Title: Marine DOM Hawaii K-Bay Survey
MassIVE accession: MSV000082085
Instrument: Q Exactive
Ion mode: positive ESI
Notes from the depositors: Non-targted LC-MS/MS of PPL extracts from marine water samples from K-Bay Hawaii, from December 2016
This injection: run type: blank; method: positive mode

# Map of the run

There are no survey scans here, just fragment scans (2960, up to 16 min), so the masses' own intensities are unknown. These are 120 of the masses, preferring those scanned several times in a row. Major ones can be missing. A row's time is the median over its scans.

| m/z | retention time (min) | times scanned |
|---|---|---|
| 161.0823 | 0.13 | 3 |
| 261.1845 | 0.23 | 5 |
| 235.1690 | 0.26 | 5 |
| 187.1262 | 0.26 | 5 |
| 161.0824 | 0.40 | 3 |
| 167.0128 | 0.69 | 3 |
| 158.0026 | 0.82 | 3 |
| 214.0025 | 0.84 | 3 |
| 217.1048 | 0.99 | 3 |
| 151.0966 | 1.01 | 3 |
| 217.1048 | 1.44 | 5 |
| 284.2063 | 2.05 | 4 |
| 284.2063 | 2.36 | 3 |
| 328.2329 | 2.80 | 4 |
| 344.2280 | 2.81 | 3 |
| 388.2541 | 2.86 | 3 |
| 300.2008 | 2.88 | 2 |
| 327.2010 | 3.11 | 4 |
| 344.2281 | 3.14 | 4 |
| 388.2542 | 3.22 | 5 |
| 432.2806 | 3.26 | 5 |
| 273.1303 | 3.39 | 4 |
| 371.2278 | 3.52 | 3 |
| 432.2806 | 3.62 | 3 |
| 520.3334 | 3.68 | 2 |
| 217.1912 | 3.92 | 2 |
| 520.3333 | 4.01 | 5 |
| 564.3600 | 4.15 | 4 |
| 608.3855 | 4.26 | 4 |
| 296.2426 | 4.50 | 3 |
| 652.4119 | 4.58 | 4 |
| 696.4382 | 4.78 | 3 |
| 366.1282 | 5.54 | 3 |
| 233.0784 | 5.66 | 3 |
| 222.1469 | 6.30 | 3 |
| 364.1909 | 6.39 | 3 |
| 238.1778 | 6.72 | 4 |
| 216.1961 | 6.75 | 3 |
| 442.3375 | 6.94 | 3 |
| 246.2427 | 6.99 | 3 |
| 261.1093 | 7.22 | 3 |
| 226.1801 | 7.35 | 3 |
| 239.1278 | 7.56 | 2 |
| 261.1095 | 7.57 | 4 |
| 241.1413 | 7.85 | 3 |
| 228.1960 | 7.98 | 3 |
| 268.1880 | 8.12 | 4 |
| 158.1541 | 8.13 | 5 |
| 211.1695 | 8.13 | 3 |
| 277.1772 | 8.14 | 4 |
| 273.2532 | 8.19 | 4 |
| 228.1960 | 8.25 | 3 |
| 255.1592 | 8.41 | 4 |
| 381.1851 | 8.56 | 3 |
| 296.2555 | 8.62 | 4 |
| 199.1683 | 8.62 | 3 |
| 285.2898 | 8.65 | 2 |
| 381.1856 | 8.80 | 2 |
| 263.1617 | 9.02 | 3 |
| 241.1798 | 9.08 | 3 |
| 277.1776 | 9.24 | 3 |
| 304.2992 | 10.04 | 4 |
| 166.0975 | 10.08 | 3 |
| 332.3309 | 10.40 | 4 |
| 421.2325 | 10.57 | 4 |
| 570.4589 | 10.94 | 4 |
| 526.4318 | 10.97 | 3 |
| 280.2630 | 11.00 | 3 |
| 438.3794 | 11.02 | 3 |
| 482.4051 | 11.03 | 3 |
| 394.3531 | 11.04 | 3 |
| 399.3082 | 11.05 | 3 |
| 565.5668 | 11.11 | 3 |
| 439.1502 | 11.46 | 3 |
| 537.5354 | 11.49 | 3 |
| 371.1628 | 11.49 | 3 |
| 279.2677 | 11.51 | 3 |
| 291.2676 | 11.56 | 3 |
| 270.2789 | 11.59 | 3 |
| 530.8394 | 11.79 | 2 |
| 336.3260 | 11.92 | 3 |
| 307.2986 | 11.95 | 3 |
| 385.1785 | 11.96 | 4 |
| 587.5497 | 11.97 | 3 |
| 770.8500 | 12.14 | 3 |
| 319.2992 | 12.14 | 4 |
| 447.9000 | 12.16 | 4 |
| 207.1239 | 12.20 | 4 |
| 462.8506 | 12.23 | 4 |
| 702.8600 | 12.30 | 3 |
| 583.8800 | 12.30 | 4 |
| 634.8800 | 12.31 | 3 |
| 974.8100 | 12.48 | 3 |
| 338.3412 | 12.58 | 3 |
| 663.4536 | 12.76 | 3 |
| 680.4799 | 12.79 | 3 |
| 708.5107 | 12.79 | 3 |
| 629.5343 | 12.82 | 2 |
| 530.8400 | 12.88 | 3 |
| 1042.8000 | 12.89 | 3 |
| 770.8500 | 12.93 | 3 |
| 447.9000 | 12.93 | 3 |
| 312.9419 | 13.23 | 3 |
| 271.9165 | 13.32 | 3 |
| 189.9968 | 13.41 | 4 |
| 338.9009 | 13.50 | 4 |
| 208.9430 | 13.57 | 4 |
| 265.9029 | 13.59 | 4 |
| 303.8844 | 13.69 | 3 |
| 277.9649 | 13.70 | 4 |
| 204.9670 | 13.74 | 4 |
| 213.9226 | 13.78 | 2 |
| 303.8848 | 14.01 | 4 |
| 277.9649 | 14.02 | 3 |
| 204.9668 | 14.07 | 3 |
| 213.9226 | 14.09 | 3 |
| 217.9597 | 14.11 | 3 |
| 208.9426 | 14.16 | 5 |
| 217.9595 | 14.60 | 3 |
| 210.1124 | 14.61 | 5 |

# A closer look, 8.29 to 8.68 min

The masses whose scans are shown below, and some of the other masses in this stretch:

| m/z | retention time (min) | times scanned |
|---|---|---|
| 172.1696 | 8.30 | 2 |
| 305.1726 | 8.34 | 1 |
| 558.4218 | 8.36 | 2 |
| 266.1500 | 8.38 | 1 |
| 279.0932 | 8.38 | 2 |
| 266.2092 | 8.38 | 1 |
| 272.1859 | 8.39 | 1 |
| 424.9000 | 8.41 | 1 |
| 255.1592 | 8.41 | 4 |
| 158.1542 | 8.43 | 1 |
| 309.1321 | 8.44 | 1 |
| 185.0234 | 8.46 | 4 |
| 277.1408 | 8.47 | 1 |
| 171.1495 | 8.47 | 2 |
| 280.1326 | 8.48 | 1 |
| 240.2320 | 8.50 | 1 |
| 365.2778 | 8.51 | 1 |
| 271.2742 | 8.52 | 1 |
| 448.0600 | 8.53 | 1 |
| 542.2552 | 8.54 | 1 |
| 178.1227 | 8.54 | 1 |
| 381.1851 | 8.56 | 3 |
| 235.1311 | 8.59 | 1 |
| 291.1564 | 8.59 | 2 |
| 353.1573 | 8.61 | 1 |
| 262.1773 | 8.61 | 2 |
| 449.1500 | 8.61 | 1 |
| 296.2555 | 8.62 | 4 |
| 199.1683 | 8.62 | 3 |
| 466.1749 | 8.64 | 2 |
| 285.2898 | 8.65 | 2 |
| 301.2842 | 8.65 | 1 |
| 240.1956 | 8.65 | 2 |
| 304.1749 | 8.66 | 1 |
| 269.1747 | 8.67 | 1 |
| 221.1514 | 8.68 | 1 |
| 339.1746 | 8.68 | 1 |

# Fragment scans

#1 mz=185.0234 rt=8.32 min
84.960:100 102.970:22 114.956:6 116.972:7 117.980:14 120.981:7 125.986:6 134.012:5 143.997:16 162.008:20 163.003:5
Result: Likely calcium adduct ion: CaC5H9N2O3+.

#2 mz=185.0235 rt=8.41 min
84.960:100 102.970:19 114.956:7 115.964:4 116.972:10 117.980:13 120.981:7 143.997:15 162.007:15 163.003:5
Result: Likely calcium adduct ion: CaC5H9N2O3+.

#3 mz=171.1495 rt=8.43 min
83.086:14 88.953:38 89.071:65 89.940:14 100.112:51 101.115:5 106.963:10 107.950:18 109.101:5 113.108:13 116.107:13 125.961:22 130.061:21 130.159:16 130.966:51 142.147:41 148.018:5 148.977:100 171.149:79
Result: Likely formula C9H18N2O ([M+H]+, ion C9H19N2O+). Some main peaks are unassigned, so the spectrum may be mixed.

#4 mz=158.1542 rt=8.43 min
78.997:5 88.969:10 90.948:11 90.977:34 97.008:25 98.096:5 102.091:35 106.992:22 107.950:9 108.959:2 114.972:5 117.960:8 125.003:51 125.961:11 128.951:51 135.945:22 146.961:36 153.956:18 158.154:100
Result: Ion formula probably C9H20NO+. Some main peaks are unassigned, so the spectrum may be mixed.

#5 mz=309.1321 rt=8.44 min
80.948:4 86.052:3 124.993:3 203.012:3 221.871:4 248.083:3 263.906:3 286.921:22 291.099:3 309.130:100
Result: Ion formula probably C14H22NaO6+. This scan alone may not settle the call.

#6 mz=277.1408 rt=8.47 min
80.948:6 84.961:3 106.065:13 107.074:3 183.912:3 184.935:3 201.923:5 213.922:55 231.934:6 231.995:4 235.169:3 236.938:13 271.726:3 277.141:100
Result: The ion is C14H22NaO4+. Another ion of the same compound would help confirm this.

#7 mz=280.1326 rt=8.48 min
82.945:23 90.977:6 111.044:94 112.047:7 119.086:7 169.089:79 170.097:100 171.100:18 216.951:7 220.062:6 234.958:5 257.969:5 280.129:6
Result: The ion is C18H18NO2+.
Fragment ions: m/z 111.044 C6H7O2+; m/z 119.086 C9H11+; m/z 169.089 C12H11N+•; m/z 170.097 C12H12N+

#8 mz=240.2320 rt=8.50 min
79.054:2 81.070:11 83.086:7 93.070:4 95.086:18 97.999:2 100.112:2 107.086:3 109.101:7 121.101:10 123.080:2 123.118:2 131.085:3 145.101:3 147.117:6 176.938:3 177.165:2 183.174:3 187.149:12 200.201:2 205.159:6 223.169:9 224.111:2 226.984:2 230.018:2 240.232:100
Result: The ion is C15H30NO+.
Fragment ions: m/z 79.054 C6H7+; m/z 81.070 C6H9+; m/z 83.086 C6H11+; m/z 93.070 C7H9+; m/z 95.086 C7H11+; m/z 100.112 C6H14N+; m/z 107.086 C8H11+; m/z 109.101 C8H13+; m/z 121.101 C9H13+; m/z 123.080 C8H11O+; m/z 123.118 C9H15+; m/z 177.165 C13H21+; m/z 183.174 C12H23O+ (C3H7N lost); m/z 200.201 C12H26NO+ (C3H4 lost); m/z 240.232 precursor

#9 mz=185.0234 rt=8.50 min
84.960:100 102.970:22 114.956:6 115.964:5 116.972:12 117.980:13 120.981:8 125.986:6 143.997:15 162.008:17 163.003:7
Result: Likely calcium adduct ion: CaC5H9N2O3+. This scan alone may not settle the call.

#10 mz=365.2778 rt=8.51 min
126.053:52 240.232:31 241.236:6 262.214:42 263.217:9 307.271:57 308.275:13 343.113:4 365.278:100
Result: Lauramidopropyl betaine, CCCCCCCCCCCC(=O)NCCC[N+](C)(C)CC(=O)[O-] or a close isomer (C19H38N2O3, [M+Na]+).
Fragment ions: m/z 126.053 C4H9NNaO2+; m/z 240.232 C15H30NO+; m/z 262.214 C15H29NNaO+; m/z 307.271 C17H36N2NaO+ (C2H2O2 lost); m/z 365.278 precursor

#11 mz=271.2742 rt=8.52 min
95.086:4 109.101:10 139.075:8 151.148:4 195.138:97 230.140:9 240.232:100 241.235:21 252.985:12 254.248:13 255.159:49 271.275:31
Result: Likely formula C16H34N2O ([M+H]+, ion C16H35N2O+). Some main peaks are unassigned, so the spectrum may be mixed.

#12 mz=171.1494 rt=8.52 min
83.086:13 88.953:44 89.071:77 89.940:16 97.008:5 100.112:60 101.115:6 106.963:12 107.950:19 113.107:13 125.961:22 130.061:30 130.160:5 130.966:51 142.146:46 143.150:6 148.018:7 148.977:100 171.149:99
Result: Likely formula C9H18N2O ([M+H]+, ion C9H19N2O+).

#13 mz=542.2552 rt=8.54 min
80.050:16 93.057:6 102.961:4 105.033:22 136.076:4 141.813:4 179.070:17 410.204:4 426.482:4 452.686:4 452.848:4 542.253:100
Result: By mass alone: 136.076 C8H10NO+, 80.050 C5H6N+. Commonly read as 136.076 (tyrosine immonium), though other structures fit. Ranked ion formulas (unconfirmed): C33H36NO6+, score 0.24; C28H41NNaO6S+, score 0.10. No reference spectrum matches.

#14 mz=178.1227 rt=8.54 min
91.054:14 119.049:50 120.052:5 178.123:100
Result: The ion is C11H16NO+.
Fragment ions: m/z 91.054 C7H7+ (C4H9NO lost); m/z 119.049 C8H7O+ (C3H9N lost); m/z 178.123 precursor

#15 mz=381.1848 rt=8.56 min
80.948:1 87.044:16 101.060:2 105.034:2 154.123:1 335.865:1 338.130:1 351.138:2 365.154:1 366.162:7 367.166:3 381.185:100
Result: By mass alone: 87.044 C4H7O2+. Ranked ion formulas (unconfirmed): C19H29N2O4S+, score 0.17. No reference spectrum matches.

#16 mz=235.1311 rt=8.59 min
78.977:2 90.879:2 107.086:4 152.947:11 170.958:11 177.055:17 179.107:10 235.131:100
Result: The ion is C12H20NaO3+. Another ion of the same compound would help confirm this.

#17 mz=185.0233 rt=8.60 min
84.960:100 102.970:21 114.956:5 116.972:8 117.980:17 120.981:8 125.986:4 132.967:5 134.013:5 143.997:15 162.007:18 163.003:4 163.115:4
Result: Likely calcium adduct ion: CaC5H9N2O3+. This scan alone may not settle the call.

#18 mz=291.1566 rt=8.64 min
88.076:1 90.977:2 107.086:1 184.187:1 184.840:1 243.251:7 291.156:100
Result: The ion is C15H24NaO4+. Another ion of the same compound would help confirm this.

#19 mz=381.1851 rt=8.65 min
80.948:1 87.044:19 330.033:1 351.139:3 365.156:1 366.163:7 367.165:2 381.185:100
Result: Ranked ion formulas (unconfirmed): C27H25O2+, score 0.73. If C27H25O2+: peaks explained: 365.156 C26H21O2+, 351.139 C25H19O2+, 87.044 C4H7O2+. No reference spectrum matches.

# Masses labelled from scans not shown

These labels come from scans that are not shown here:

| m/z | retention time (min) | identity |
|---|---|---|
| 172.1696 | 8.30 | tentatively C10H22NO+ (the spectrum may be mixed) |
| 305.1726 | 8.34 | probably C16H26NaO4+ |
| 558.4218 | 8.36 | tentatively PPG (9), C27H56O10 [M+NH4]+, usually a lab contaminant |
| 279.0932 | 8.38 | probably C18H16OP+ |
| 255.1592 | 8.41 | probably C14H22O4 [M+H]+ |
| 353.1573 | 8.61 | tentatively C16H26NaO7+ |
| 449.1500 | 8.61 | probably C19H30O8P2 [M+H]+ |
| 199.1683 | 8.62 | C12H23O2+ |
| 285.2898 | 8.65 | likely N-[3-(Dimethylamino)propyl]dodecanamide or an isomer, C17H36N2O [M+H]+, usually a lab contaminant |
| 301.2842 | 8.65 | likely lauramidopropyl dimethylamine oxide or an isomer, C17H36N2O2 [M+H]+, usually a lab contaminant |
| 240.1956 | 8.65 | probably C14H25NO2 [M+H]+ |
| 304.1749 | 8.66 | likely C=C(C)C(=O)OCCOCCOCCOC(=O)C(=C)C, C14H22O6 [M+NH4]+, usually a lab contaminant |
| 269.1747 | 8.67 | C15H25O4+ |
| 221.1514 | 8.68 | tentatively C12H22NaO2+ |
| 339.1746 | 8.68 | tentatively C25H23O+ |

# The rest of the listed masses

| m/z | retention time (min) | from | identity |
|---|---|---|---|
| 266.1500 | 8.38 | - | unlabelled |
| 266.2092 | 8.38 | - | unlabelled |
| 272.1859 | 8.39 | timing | probably [M+NH4]+ of the molecule that gives 255.1592 (C14H22O4) |
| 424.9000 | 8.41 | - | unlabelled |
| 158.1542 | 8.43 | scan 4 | tentatively C9H20NO+ (the spectrum may be mixed) |
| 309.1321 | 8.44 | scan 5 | tentatively C14H22NaO6+ |
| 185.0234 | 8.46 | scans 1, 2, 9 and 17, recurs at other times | probably a calcium adduct ion (perhaps background, or a peak's tail) |
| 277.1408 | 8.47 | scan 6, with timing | probably [M+Na]+ of the molecule that gives 255.1592 (C14H22O4) |
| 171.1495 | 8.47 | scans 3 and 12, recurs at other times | probably C9H18N2O [M+H]+ (the spectrum may be mixed) (perhaps background, or a peak's tail) |
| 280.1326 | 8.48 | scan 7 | C18H18NO2+ |
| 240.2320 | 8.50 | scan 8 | C15H30NO+ |
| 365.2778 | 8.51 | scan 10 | Lauramidopropyl betaine or an isomer, C19H38N2O3 [M+Na]+, usually a lab contaminant |
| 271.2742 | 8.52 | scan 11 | probably C16H34N2O [M+H]+ (the spectrum may be mixed) |
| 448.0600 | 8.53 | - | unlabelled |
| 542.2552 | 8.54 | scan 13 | unlabelled |
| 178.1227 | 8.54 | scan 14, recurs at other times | C11H16NO+ (perhaps background, or a peak's tail) |
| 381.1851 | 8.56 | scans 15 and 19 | unlabelled |
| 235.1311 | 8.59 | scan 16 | probably C12H20NaO3+ |
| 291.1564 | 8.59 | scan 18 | probably C15H24NaO4+ |
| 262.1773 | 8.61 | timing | probably [M+Na]+ of the molecule that gives 240.1956 (C14H25NO2) |
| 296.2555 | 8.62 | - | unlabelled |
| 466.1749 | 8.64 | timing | probably [M+NH4]+ of the molecule that gives 449.1500 (C19H30O8P2) |

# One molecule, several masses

- At 8.41 min, 3 masses probably come from one molecule, C14H22O4: 255.1592 [M+H]+, 277.1408 [M+Na]+ and 272.1859 [M+NH4]+.
- At 8.61 min, 2 masses probably come from one molecule, C19H30O8P2: 449.1500 [M+H]+ and 466.1749 [M+NH4]+.
- At 8.65 min, 2 masses probably come from one molecule, C14H25NO2: 240.1956 [M+H]+ and 262.1773 [M+Na]+.